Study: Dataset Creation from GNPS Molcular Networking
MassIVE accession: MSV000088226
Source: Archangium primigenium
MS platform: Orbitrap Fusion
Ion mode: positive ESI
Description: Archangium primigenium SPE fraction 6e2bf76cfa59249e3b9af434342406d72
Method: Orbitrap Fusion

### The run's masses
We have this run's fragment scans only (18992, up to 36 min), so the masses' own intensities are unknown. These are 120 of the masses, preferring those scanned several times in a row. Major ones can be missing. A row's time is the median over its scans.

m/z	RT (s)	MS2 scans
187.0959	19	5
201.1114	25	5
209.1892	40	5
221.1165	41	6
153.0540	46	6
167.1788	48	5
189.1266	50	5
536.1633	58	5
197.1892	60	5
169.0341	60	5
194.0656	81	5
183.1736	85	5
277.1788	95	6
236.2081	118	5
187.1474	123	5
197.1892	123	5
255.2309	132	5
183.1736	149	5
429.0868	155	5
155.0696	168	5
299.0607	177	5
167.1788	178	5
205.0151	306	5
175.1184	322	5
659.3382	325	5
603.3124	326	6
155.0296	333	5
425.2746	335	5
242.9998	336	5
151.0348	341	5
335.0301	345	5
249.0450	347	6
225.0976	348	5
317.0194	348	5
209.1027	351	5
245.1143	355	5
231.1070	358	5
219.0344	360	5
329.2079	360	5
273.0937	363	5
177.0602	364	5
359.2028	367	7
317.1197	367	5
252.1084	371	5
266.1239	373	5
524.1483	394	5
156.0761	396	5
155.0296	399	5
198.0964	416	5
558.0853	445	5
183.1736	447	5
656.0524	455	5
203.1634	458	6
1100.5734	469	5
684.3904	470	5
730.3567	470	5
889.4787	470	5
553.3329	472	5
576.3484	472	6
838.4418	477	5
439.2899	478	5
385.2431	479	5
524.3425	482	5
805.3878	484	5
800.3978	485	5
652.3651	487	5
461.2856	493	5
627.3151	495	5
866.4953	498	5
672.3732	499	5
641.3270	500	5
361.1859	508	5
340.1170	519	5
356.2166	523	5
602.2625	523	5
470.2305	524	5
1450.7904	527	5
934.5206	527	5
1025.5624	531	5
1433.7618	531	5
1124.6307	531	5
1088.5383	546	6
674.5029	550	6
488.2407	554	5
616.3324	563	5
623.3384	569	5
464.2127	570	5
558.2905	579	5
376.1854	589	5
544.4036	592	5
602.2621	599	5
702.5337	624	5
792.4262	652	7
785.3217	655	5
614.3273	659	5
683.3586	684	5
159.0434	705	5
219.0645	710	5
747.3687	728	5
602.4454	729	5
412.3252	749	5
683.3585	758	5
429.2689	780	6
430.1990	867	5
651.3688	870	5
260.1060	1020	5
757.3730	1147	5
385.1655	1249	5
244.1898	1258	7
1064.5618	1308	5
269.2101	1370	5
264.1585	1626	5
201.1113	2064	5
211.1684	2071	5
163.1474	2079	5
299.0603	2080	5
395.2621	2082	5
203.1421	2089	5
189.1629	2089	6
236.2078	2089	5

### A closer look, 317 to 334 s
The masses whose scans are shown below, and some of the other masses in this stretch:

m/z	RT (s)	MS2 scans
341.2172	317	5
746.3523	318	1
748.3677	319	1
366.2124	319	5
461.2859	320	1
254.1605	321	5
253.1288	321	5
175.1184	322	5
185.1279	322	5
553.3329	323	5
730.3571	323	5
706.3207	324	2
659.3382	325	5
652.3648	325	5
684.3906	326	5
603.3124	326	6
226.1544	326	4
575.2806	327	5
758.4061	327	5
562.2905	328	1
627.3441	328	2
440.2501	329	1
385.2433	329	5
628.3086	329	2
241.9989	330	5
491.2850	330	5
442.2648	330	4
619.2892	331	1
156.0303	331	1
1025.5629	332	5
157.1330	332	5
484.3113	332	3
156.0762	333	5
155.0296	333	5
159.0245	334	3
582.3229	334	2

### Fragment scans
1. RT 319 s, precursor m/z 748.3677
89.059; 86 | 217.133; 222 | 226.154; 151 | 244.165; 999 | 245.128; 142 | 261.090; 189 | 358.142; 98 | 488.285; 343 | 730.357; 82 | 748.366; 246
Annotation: Likely CSCCC(NC(=O)C(N)CCC(=O)O)C(=O)N1CCCC1C(=O)NC(Cc1ccccc1)C(=O)N1CCCC1C(=O)NC(CCCCN)C(=O)O or a close isomer (C35H53N7O9S, [M+H]+). Estimated probability 0.74. Class: Polypeptides.
Assigned peaks: m/z 217.133 C13H17N2O+; m/z 226.154 C11H20N3O2+; m/z 244.165 C11H22N3O3+; m/z 245.128 C14H17N2O2+; m/z 730.357 C35H52N7O8S+ (loss of H2O); m/z 748.366 precursor

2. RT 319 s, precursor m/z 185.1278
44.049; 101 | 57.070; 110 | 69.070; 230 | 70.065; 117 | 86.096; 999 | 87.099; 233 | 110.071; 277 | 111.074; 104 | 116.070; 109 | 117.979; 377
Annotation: Ion formula probably C9H17N2O2+. Estimated probability 0.87.
Assigned peaks: m/z 44.049 C2H6N+; m/z 57.070 C4H9+; m/z 69.070 C5H9+; m/z 70.065 C4H8N+; m/z 86.096 C5H12N+ (loss of C4H5NO2); m/z 116.070 C5H10NO2+ (loss of C4H7N)
Structure candidates, most likely first: Leu-ala, CC(C)CC(N)C(=O)NC(C)C(=O)O as [M+H-H2O]+, p=21%; 3-methyl-6-(2-methylpropyl)piperazine-2,5-dione, CC(C)CC1NC(=O)C(C)NC1=O as [M+H]+, p=5%; 3-[(2S)-Butan-2-yl]-6-methylpiperazine-2,5-dione, CCC(C)C1NC(=O)C(C)NC1=O as [M+H]+, p=3%; none of these, p=71%

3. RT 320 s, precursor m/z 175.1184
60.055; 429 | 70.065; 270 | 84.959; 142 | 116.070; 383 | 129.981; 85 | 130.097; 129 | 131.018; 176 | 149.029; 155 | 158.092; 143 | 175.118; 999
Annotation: Level 3: C6H14N4O2 | [M+H]+ | Arginine or isomer | N=C(N)NCCCC(N)C(=O)O.
Assigned peaks: m/z 70.065 C4H8N+; m/z 116.070 C5H10NO2+ (loss of CH5N3); m/z 130.097 C5H12N3O+ (loss of CH3NO); m/z 158.092 C6H12N3O2+ (loss of NH3); m/z 175.118 precursor

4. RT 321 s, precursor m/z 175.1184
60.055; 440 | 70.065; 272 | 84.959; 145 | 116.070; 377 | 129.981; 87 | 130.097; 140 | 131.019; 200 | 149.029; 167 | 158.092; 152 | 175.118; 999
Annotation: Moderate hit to Arginine, C(=O)(O)C(N)CCCNC(=N)N; C6H14N4O2 as [M+H]+. The formula is firmer than the structure. Class: Carboxylic acids and derivatives.
Assigned peaks: m/z 70.065 C4H8N+; m/z 116.070 C5H10NO2+ (loss of CH5N3); m/z 130.097 C5H12N3O+ (loss of CH3NO); m/z 158.092 C6H12N3O2+ (loss of NH3); m/z 175.118 precursor

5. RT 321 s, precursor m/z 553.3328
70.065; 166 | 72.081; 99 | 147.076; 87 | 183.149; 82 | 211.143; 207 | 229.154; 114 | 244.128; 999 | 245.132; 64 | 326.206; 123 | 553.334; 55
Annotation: Likely formula C26H44N6O7 ([M+H]+, ion C26H45N6O7+). Estimated probability 0.99.
Assigned peaks: m/z 70.065 C4H8N+; m/z 72.081 C4H10N+; m/z 147.076 C5H11N2O3+; m/z 183.149 C10H19N2O+; m/z 211.143 C11H19N2O2+; m/z 229.154 C11H21N2O3+; m/z 244.128 C10H18N3O4+; m/z 326.206 C16H28N3O4+; m/z 553.334 precursor
Structure candidates for C26H44N6O7 [M+H]+, most likely first: CC(C)CC(N)C(=O)N1CCCC1C(=O)NC(C(=O)N1CCCC1C(=O)NC(CCC(N)=O)C(=O)O)C(C)C, p=17%; CCC(C)C(N)C(=O)N1CCCC1C(=O)NC(C(=O)N1CCCC1C(=O)NC(CCC(N)=O)C(=O)O)C(C)C (in silico), p=6%; none of these, p=77%

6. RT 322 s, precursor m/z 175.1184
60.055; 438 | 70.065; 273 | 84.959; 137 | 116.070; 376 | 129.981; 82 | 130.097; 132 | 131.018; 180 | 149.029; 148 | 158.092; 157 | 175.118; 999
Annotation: Likely formula C6H14N4O2 ([M+H]+, ion C6H15N4O2+). Estimated probability 0.93. Class: Carboxylic acids and derivatives.
Assigned peaks: m/z 70.065 C4H8N+; m/z 116.070 C5H10NO2+ (loss of CH5N3); m/z 130.097 C5H12N3O+ (loss of CH3NO); m/z 158.092 C6H12N3O2+ (loss of NH3); m/z 175.118 precursor
Structure candidates for C6H14N4O2 [M+H]+, most likely first: Arginine, NC(N)=NCCCC(N)C(=O)O, p=33%; none of these, p=67%

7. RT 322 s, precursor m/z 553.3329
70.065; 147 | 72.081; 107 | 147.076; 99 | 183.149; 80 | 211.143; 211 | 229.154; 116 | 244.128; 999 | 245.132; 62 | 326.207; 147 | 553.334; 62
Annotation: Likely formula C26H44N6O7 ([M+H]+, ion C26H45N6O7+). Estimated probability 1.00.
Assigned peaks: m/z 70.065 C4H8N+; m/z 72.081 C4H10N+; m/z 147.076 C5H11N2O3+; m/z 183.149 C10H19N2O+; m/z 211.143 C11H19N2O2+; m/z 229.154 C11H21N2O3+; m/z 244.128 C10H18N3O4+; m/z 326.207 C16H28N3O4+; m/z 553.334 precursor
Structure candidates for C26H44N6O7 [M+H]+, most likely first: CC(C)CC(N)C(=O)N1CCCC1C(=O)NC(C(=O)N1CCCC1C(=O)NC(CCC(N)=O)C(=O)O)C(C)C, p=17%; CCC(C)C(N)C(=O)N1CCCC1C(=O)NC(C(=O)N1CCCC1C(=O)NC(CCC(N)=O)C(=O)O)C(C)C (in silico), p=6%; none of these, p=77%

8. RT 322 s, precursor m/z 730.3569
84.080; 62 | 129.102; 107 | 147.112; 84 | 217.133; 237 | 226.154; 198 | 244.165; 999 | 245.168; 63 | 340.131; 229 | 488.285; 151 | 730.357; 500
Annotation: Elutes with scan 1, and the two masses fit one molecule, C35H53N7O9S, as [M+H]+ there and [M+H-H2O]+ here. So this ion is probably C35H52N7O8S+.
Assigned peaks: m/z 84.080 C5H10N+; m/z 129.102 C6H13N2O+; m/z 147.112 C6H15N2O2+; m/z 217.133 C13H17N2O+; m/z 226.154 C11H20N3O2+; m/z 244.165 C11H22N3O3+; m/z 730.357 precursor
Structure candidates for C35H51N7O8S [M+H]+, most likely first: CSCCC(NC(=O)C1CCC(=O)N1)C(=O)N1CCCC1C(=O)NC(Cc1ccccc1)C(=O)N1CCCC1C(=O)NC(CCCCN)C(=O)O (in silico), p=23%; none of these, p=77%

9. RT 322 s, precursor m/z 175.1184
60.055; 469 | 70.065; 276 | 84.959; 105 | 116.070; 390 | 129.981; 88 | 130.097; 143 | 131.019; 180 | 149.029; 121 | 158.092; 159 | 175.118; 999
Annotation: C6H14N4O2, [M+H]+: Arginine or an isomer (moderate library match). N=C(N)NCCCC(N)C(=O)O. Belongs to Organic acids and derivatives / Carboxylic acids and derivatives.
Assigned peaks: m/z 70.065 C4H8N+; m/z 116.070 C5H10NO2+ (loss of CH5N3); m/z 130.097 C5H12N3O+ (loss of CH3NO); m/z 158.092 C6H12N3O2+ (loss of NH3); m/z 175.118 precursor

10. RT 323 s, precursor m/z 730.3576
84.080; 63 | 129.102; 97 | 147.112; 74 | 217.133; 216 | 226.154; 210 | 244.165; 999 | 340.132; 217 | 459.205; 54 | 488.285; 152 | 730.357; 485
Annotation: Elutes with scan 1, and together they fit one molecule, C35H53N7O9S, as [M+H]+ there and [M+H-H2O]+ here. That would make the ion C35H52N7O8S+.
Assigned peaks: m/z 84.080 C5H10N+; m/z 129.102 C6H13N2O+; m/z 147.112 C6H15N2O2+; m/z 217.133 C13H17N2O+; m/z 226.154 C11H20N3O2+; m/z 244.165 C11H22N3O3+; m/z 459.205 C23H31N4O4S+; m/z 730.357 precursor
Structure candidates for C35H51N7O8S [M+H]+, most likely first: CSCCC(NC(=O)C1CCC(=O)N1)C(=O)N1CCCC1C(=O)NC(Cc1ccccc1)C(=O)N1CCCC1C(=O)NC(CCCCN)C(=O)O (in silico), p=23%; none of these, p=77%

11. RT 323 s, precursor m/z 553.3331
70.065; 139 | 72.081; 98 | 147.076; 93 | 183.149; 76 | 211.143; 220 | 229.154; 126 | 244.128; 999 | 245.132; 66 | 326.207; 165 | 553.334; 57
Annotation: Likely formula C26H44N6O7 ([M+H]+, ion C26H45N6O7+). Estimated probability 1.00.
Assigned peaks: m/z 70.065 C4H8N+; m/z 72.081 C4H10N+; m/z 147.076 C5H11N2O3+; m/z 183.149 C10H19N2O+; m/z 211.143 C11H19N2O2+; m/z 229.154 C11H21N2O3+; m/z 244.128 C10H18N3O4+; m/z 326.207 C16H28N3O4+; m/z 553.334 precursor
Structure candidates for C26H44N6O7 [M+H]+, most likely first: CC(C)CC(N)C(=O)N1CCCC1C(=O)NC(C(=O)N1CCCC1C(=O)NC(CCC(N)=O)C(=O)O)C(C)C, p=17%; CCC(C)C(N)C(=O)N1CCCC1C(=O)NC(C(=O)N1CCCC1C(=O)NC(CCC(N)=O)C(=O)O)C(C)C (in silico), p=6%; none of these, p=77%

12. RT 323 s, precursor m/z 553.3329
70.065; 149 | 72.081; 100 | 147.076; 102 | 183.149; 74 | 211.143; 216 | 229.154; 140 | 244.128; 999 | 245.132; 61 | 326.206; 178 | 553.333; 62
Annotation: Likely formula C26H44N6O7 ([M+H]+, ion C26H45N6O7+). Estimated probability 1.00.
Assigned peaks: m/z 70.065 C4H8N+; m/z 72.081 C4H10N+; m/z 147.076 C5H11N2O3+; m/z 183.149 C10H19N2O+; m/z 211.143 C11H19N2O2+; m/z 229.154 C11H21N2O3+; m/z 244.128 C10H18N3O4+; m/z 326.206 C16H28N3O4+; m/z 553.333 precursor
Structure candidates for C26H44N6O7 [M+H]+, most likely first: CC(C)CC(N)C(=O)N1CCCC1C(=O)NC(C(=O)N1CCCC1C(=O)NC(CCC(N)=O)C(=O)O)C(C)C, p=17%; CCC(C)C(N)C(=O)N1CCCC1C(=O)NC(C(=O)N1CCCC1C(=O)NC(CCC(N)=O)C(=O)O)C(C)C (in silico), p=6%; none of these, p=77%

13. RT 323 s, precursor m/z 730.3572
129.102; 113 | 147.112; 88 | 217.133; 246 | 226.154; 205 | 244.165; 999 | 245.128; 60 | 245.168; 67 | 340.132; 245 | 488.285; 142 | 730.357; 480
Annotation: Elutes with scan 1, and the two masses fit one molecule, C35H53N7O9S, as [M+H]+ there and [M+H-H2O]+ here. So this ion is probably C35H52N7O8S+.
Assigned peaks: m/z 129.102 C6H13N2O+; m/z 147.112 C6H15N2O2+; m/z 217.133 C13H17N2O+; m/z 226.154 C11H20N3O2+; m/z 244.165 C11H22N3O3+; m/z 245.128 C14H17N2O2+; m/z 730.357 precursor
Structure candidates for C35H51N7O8S [M+H]+, most likely first: CSCCC(NC(=O)C1CCC(=O)N1)C(=O)N1CCCC1C(=O)NC(Cc1ccccc1)C(=O)N1CCCC1C(=O)NC(CCCCN)C(=O)O (in silico), p=23%; none of these, p=77%

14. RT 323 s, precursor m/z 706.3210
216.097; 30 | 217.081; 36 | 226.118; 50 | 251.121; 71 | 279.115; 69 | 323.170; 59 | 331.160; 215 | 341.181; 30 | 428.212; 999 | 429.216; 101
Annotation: Likely formula C32H47N7O9S ([M+H]+, ion C32H48N7O9S+). Estimated probability 0.94. Class: Polypeptides.
Assigned peaks: m/z 226.118 C10H16N3O3+; m/z 251.121 C13H19N2OS+; m/z 323.170 C15H23N4O4+; m/z 331.160 C13H23N4O6+; m/z 428.212 C18H30N5O7+
Structure candidates for C32H47N7O9S [M+H]+, most likely first: CSCCC(N)C(=O)NC(Cc1ccccc1)C(=O)N1CCCC1C(=O)N1CCCC1C(=O)NC(CCC(N)=O)C(=O)NC(CO)C(=O)O (in silico), p=19%; none of these, p=81%

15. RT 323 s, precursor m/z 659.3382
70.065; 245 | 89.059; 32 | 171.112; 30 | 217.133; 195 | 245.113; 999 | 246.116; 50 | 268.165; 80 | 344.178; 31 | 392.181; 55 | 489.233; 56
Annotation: Likely formula C32H46N6O9 ([M+H]+, ion C32H47N6O9+). Estimated probability 0.98. Class: Carboxylic acids and derivatives.
Assigned peaks: m/z 70.065 C4H8N+; m/z 217.133 C13H17N2O+; m/z 245.113 C10H17N2O5+; m/z 268.165 C13H22N3O3+; m/z 392.181 C19H26N3O6+; m/z 489.233 C24H33N4O7+
Structure candidates for C32H46N6O9 [M+H]+, most likely first: CC(NC(=O)C(N)C(C)C)C(=O)N1CCCC1C(=O)NC(Cc1ccccc1)C(=O)N1CCCC1C(=O)NC(CCC(=O)O)C(=O)O, p=61%; none of these, p=39%

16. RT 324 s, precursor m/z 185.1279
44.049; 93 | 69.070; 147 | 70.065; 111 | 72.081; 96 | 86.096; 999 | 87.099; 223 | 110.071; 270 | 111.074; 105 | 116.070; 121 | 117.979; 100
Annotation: Composition C9H17N2O2+; not identified further. Estimated probability 0.92.
Assigned peaks: m/z 44.049 C2H6N+; m/z 69.070 C5H9+; m/z 70.065 C4H8N+; m/z 72.081 C4H10N+; m/z 86.096 C5H12N+ (loss of C4H5NO2); m/z 116.070 C5H10NO2+ (loss of C4H7N)

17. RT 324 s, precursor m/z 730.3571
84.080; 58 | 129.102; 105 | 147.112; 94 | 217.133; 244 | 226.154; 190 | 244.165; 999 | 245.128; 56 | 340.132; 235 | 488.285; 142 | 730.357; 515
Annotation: Comes out with scan 1, and together they fit one molecule, C35H53N7O9S, as [M+H]+ there and [M+H-H2O]+ here. The ion is then C35H52N7O8S+.
Assigned peaks: m/z 84.080 C5H10N+; m/z 129.102 C6H13N2O+; m/z 147.112 C6H15N2O2+; m/z 217.133 C13H17N2O+; m/z 226.154 C11H20N3O2+; m/z 244.165 C11H22N3O3+; m/z 245.128 C14H17N2O2+; m/z 730.357 precursor
Structure candidates for C35H51N7O8S [M+H]+, most likely first: CSCCC(NC(=O)C1CCC(=O)N1)C(=O)N1CCCC1C(=O)NC(Cc1ccccc1)C(=O)N1CCCC1C(=O)NC(CCCCN)C(=O)O (in silico), p=23%; none of these, p=77%

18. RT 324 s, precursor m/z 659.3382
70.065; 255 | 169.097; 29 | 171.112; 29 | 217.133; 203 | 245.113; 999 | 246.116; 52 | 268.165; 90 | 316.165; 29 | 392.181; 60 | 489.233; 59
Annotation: Likely formula C32H46N6O9 ([M+H]+, ion C32H47N6O9+). Estimated probability 0.98. Class: Carboxylic acids and derivatives.
Assigned peaks: m/z 70.065 C4H8N+; m/z 217.133 C13H17N2O+; m/z 268.165 C13H22N3O3+; m/z 392.181 C19H26N3O6+; m/z 489.233 C24H33N4O7+
Structure candidates for C32H46N6O9 [M+H]+, most likely first: CC(NC(=O)C(N)C(C)C)C(=O)N1CCCC1C(=O)NC(Cc1ccccc1)C(=O)N1CCCC1C(=O)NC(CCC(=O)O)C(=O)O, p=61%; none of these, p=39%

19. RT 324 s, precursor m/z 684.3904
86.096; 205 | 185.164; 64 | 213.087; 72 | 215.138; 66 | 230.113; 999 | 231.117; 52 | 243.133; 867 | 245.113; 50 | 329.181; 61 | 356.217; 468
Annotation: Likely formula C31H53N7O10 ([M+H]+, ion C31H54N7O10+). Estimated probability 0.93. Class: Carboxylic acids and derivatives.
Assigned peaks: m/z 86.096 C5H12N+; m/z 185.164 C10H21N2O+; m/z 215.138 C10H19N2O3+; m/z 230.113 C9H16N3O4+; m/z 243.133 C11H19N2O4+; m/z 245.113 C10H17N2O5+; m/z 329.181 C14H25N4O5+

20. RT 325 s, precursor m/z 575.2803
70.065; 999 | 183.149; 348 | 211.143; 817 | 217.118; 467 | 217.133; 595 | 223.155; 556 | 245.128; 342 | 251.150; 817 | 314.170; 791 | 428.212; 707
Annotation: Tentatively NC(=O)CCC(NC(=O)C1CCCN1C(=O)C1CCCN1C(=O)C(N)Cc1ccccc1)C(=O)NC(CO)C(=O)O or a related isomer (C27H38N6O8, [M+H]+). Estimated probability 0.50. Class: Polypeptides.
Assigned peaks: m/z 70.065 C4H8N+; m/z 183.149 C10H19N2O+; m/z 211.143 C11H19N2O2+; m/z 217.118 C9H17N2O4+; m/z 217.133 C13H17N2O+; m/z 223.155 C11H19N4O+; m/z 245.128 C14H17N2O2+; m/z 251.150 C12H19N4O2+; m/z 314.170 C14H24N3O5+; m/z 428.212 C18H30N5O7+
Structure candidates for C27H38N6O8 [M+H]+, most likely first: NC(=O)CCC(NC(=O)C1CCCN1C(=O)C1CCCN1C(=O)C(N)Cc1ccccc1)C(=O)NC(CO)C(=O)O, p=10%; none of these, p=90%

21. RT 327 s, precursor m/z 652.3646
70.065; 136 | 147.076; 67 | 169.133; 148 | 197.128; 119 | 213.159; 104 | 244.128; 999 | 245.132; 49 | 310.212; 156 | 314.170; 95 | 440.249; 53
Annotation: Likely formula C30H49N7O9 ([M+H]+, ion C30H50N7O9+). Estimated probability 0.88.
Assigned peaks: m/z 70.065 C4H8N+; m/z 147.076 C5H11N2O3+; m/z 169.133 C9H17N2O+; m/z 197.128 C10H17N2O2+; m/z 213.159 C11H21N2O2+; m/z 244.128 C10H18N3O4+; m/z 310.212 C16H28N3O3+; m/z 314.170 C14H24N3O5+; m/z 440.249 C20H34N5O6+

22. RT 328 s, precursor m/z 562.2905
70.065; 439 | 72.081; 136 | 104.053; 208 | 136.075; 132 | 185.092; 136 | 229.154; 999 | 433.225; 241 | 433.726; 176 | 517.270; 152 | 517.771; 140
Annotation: Ion formula probably C24H44N5O8S+. This spectrum alone may not be enough to confirm it. Estimated probability 0.62.
Assigned peaks: m/z 70.065 C4H8N+; m/z 72.081 C4H10N+; m/z 104.053 C4H10NS+; m/z 136.075 C8H10NO+; m/z 185.092 C8H13N2O3+; m/z 229.154 C11H21N2O3+; m/z 433.225 C22H33N4O3S+

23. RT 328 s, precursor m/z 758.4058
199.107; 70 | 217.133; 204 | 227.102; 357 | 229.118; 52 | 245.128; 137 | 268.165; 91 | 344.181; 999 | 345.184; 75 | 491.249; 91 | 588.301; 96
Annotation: Likely formula C37H55N7O10 ([M+H]+, ion C37H56N7O10+). Estimated probability 0.87.
Assigned peaks: m/z 199.107 C9H15N2O3+; m/z 217.133 C13H17N2O+; m/z 227.102 C10H15N2O4+; m/z 229.118 C10H17N2O4+; m/z 245.128 C14H17N2O2+; m/z 268.165 C13H22N3O3+; m/z 344.181 C15H26N3O6+; m/z 491.249 C24H35N4O7+; m/z 588.301 C29H42N5O8+
Structure candidates for C37H55N7O10 [M+H]+, most likely first: CC(NC(=O)C(N)C(C)C)C(=O)N1CCCC1C(=O)NC(Cc1ccccc1)C(=O)N1CCCC1C(=O)NC(CCC(=O)O)C(=O)NC(C(=O)O)C(C)C (in silico), p=22%; none of these, p=78%

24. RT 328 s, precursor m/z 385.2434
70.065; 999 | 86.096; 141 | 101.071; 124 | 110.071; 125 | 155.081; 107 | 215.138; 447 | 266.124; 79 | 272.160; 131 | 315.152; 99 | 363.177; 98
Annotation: Likely formula C18H32N4O5 ([M+H]+, ion C18H33N4O5+). Estimated probability 0.95. Class: Polypeptides.
Assigned peaks: m/z 70.065 C4H8N+; m/z 86.096 C5H12N+; m/z 101.071 C4H9N2O+; m/z 110.071 C5H8N3+; m/z 155.081 C7H11N2O2+; m/z 215.138 C10H19N2O3+; m/z 272.160 C12H22N3O4+

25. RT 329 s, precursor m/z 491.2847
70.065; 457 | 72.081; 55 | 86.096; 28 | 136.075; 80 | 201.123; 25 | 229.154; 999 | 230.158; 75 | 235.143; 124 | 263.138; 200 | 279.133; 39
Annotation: Likely formula C25H38N4O6 ([M+H]+, ion C25H39N4O6+). Estimated probability 0.87.
Assigned peaks: m/z 70.065 C4H8N+; m/z 72.081 C4H10N+; m/z 136.075 C8H10NO+; m/z 229.154 C11H21N2O3+; m/z 235.143 C13H19N2O2+; m/z 263.138 C14H19N2O3+
Structure candidates for C25H38N4O6 [M+H]+, most likely first: tyrosyl-l-valyl-l-prolyl-l-leucine, CC(C)CC(NC(=O)C1CCCN1C(=O)C(NC(=O)C(N)Cc1ccc(O)cc1)C(C)C)C(=O)O, p=18%; CCC(C)C(NC(=O)C1CCCN1C(=O)C(NC(=O)C(N)Cc1ccc(O)cc1)C(C)C)C(=O)O (in silico), p=3%; none of these, p=79%

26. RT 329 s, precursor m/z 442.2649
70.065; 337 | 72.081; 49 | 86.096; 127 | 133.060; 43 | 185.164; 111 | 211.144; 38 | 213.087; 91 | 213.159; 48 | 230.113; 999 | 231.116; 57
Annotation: Likely formula C20H35N5O6 ([M+H]+, ion C20H36N5O6+). Estimated probability 0.98.
Assigned peaks: m/z 70.065 C4H8N+; m/z 72.081 C4H10N+; m/z 86.096 C5H12N+; m/z 133.060 C4H9N2O3+; m/z 185.164 C10H21N2O+; m/z 213.087 C9H13N2O4+; m/z 213.159 C11H21N2O2+; m/z 230.113 C9H16N3O4+
Structure candidates for C20H35N5O6 [M+H]+, most likely first: CC(C)CC(N)C(=O)NC(C(=O)N1CCCC1C(=O)NC(CC(N)=O)C(=O)O)C(C)C (in silico), p=7%; CCC(C)C(N)C(=O)NC(C(=O)N1CCCC1C(=O)NC(CC(N)=O)C(=O)O)C(C)C (in silico), p=4%; none of these, p=89%

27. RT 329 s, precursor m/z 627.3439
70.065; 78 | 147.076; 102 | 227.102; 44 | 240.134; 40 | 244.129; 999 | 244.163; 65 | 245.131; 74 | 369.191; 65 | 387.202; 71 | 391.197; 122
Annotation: Small ions: 147.076 C5H11N2O3+, 70.065 C4H8N+.

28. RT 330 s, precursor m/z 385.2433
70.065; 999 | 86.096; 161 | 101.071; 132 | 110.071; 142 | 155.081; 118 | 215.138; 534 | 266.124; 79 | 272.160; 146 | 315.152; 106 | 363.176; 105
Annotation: Likely formula C18H32N4O5 ([M+H]+, ion C18H33N4O5+). Estimated probability 0.95. Class: Polypeptides.
Assigned peaks: m/z 70.065 C4H8N+; m/z 86.096 C5H12N+; m/z 101.071 C4H9N2O+; m/z 110.071 C5H8N3+; m/z 155.081 C7H11N2O2+; m/z 215.138 C10H19N2O3+; m/z 272.160 C12H22N3O4+

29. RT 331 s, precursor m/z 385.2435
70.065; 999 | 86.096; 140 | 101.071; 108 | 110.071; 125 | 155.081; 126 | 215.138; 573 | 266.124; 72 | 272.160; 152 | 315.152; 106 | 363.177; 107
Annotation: Likely formula C18H32N4O5 ([M+H]+, ion C18H33N4O5+). Estimated probability 0.96. Class: Polypeptides.
Assigned peaks: m/z 70.065 C4H8N+; m/z 86.096 C5H12N+; m/z 101.071 C4H9N2O+; m/z 110.071 C5H8N3+; m/z 155.081 C7H11N2O2+; m/z 215.138 C10H19N2O3+; m/z 272.160 C12H22N3O4+

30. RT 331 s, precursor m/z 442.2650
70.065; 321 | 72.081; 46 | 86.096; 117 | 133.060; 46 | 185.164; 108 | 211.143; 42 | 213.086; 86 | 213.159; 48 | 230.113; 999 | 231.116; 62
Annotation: Likely formula C20H35N5O6 ([M+H]+, ion C20H36N5O6+). Estimated probability 0.98.
Assigned peaks: m/z 70.065 C4H8N+; m/z 72.081 C4H10N+; m/z 86.096 C5H12N+; m/z 133.060 C4H9N2O3+; m/z 185.164 C10H21N2O+; m/z 211.143 C11H19N2O2+; m/z 213.086 C9H13N2O4+; m/z 213.159 C11H21N2O2+; m/z 230.113 C9H16N3O4+
Structure candidates for C20H35N5O6 [M+H]+, most likely first: CC(C)CC(N)C(=O)NC(C(=O)N1CCCC1C(=O)NC(CC(N)=O)C(=O)O)C(C)C (in silico), p=7%; CCC(C)C(N)C(=O)NC(C(=O)N1CCCC1C(=O)NC(CC(N)=O)C(=O)O)C(C)C (in silico), p=4%; none of these, p=89%

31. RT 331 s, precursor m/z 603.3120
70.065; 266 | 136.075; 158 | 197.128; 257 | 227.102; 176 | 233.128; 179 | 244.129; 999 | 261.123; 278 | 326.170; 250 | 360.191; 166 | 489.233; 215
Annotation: Likely CC(C)C(N)C(=O)N1CCCC1C(=O)NC(Cc1ccc(O)cc1)C(=O)N1CCCC1C(=O)NC(CCC(N)=O)C(=O)O or a close isomer (C29H42N6O8, [M+H]+). Estimated probability 0.76. Class: Polypeptides.
Assigned peaks: m/z 70.065 C4H8N+; m/z 136.075 C8H10NO+; m/z 197.128 C10H17N2O2+; m/z 227.102 C10H15N2O4+; m/z 233.128 C13H17N2O2+; m/z 244.129 C10H18N3O4+; m/z 261.123 C14H17N2O3+; m/z 326.170 C15H24N3O5+; m/z 360.191 C19H26N3O4+; m/z 489.233 C24H33N4O7+

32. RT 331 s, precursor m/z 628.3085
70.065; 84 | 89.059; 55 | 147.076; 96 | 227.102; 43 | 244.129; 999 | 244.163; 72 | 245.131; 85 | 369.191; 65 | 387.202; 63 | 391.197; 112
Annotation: Small ions: 147.076 C5H11N2O3+, 89.059 C4H9O2+, 70.065 C4H8N+.

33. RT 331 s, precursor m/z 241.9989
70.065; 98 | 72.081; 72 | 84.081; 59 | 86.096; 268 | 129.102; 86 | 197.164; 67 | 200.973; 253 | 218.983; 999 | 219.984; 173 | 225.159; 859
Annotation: Reads as inorganic or metal-containing ion. A better scan would help confirm this. Estimated probability 0.78.

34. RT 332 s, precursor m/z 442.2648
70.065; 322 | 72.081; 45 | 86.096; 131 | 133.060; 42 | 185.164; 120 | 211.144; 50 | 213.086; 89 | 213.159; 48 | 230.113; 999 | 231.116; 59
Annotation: Likely formula C20H35N5O6 ([M+H]+, ion C20H36N5O6+). Estimated probability 0.98.
Assigned peaks: m/z 70.065 C4H8N+; m/z 72.081 C4H10N+; m/z 86.096 C5H12N+; m/z 133.060 C4H9N2O3+; m/z 185.164 C10H21N2O+; m/z 211.144 C11H19N2O2+; m/z 213.086 C9H13N2O4+; m/z 213.159 C11H21N2O2+; m/z 230.113 C9H16N3O4+
Structure candidates for C20H35N5O6 [M+H]+, most likely first: CC(C)CC(N)C(=O)NC(C(=O)N1CCCC1C(=O)NC(CC(N)=O)C(=O)O)C(C)C (in silico), p=7%; CCC(C)C(N)C(=O)NC(C(=O)N1CCCC1C(=O)NC(CC(N)=O)C(=O)O)C(C)C (in silico), p=4%; none of these, p=89%

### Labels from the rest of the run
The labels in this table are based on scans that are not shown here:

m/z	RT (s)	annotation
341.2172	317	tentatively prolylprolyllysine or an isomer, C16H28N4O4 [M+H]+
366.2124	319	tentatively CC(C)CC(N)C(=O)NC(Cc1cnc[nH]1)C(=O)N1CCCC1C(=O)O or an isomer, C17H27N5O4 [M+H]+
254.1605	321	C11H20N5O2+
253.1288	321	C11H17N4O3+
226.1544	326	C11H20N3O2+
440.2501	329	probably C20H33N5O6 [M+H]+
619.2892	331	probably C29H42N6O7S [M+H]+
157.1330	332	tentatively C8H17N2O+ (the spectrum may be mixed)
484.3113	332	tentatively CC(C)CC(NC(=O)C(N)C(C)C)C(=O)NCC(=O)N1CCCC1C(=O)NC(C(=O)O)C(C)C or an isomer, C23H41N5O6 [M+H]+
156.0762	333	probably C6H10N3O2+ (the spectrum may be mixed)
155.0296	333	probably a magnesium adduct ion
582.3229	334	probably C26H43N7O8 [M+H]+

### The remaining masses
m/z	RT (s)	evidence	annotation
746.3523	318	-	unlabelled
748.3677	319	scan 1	likely CSCCC(NC(=O)C(N)CCC(=O)O)C(=O)N1CCCC1C(=O)NC(Cc1ccccc1)C(=O)N1CCCC1C(=O)NC(CCCCN)C(=O)O or an isomer, C35H53N7O9S [M+H]+
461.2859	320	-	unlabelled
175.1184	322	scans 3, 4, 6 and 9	tentatively Arginine or an isomer, C6H14N4O2 [M+H]+
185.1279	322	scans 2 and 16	tentatively C9H17N2O2+
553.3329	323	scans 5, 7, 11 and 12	probably C26H44N6O7 [M+H]+
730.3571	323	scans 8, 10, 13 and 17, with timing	probably [M+H-H2O]+ of the molecule that gives 748.3677 (C35H53N7O9S)
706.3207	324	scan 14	probably C32H47N7O9S [M+H]+
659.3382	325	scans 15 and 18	probably C32H46N6O9 [M+H]+
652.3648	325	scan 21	probably C30H49N7O9 [M+H]+
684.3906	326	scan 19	probably C31H53N7O10 [M+H]+
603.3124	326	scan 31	likely CC(C)C(N)C(=O)N1CCCC1C(=O)NC(Cc1ccc(O)cc1)C(=O)N1CCCC1C(=O)NC(CCC(N)=O)C(=O)O or an isomer, C29H42N6O8 [M+H]+
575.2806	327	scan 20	tentatively NC(=O)CCC(NC(=O)C1CCCN1C(=O)C1CCCN1C(=O)C(N)Cc1ccccc1)C(=O)NC(CO)C(=O)O or an isomer, C27H38N6O8 [M+H]+
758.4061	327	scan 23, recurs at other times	probably C37H55N7O10 [M+H]+ (perhaps background, or a peak's tail)
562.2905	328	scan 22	tentatively C24H44N5O8S+
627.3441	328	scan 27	unlabelled
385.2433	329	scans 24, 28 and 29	probably C18H32N4O5 [M+H]+
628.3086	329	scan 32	unlabelled
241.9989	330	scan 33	probably an inorganic or metal-containing ion
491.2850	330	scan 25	probably C25H38N4O6 [M+H]+
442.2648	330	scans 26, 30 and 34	probably C20H35N5O6 [M+H]+
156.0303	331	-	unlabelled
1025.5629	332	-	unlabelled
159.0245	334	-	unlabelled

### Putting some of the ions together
- At 319 s, 2 masses probably come from one molecule, likely CSCCC(NC(=O)C(N)CCC(=O)O)C(=O)N1CCCC1C(=O)NC(Cc1ccccc1)C(=O)N1CCCC1C(=O)NC(CCCCN)C(=O)O or an isomer (C35H53N7O9S): 748.3677 [M+H]+ and 730.3571 [M+H-H2O]+.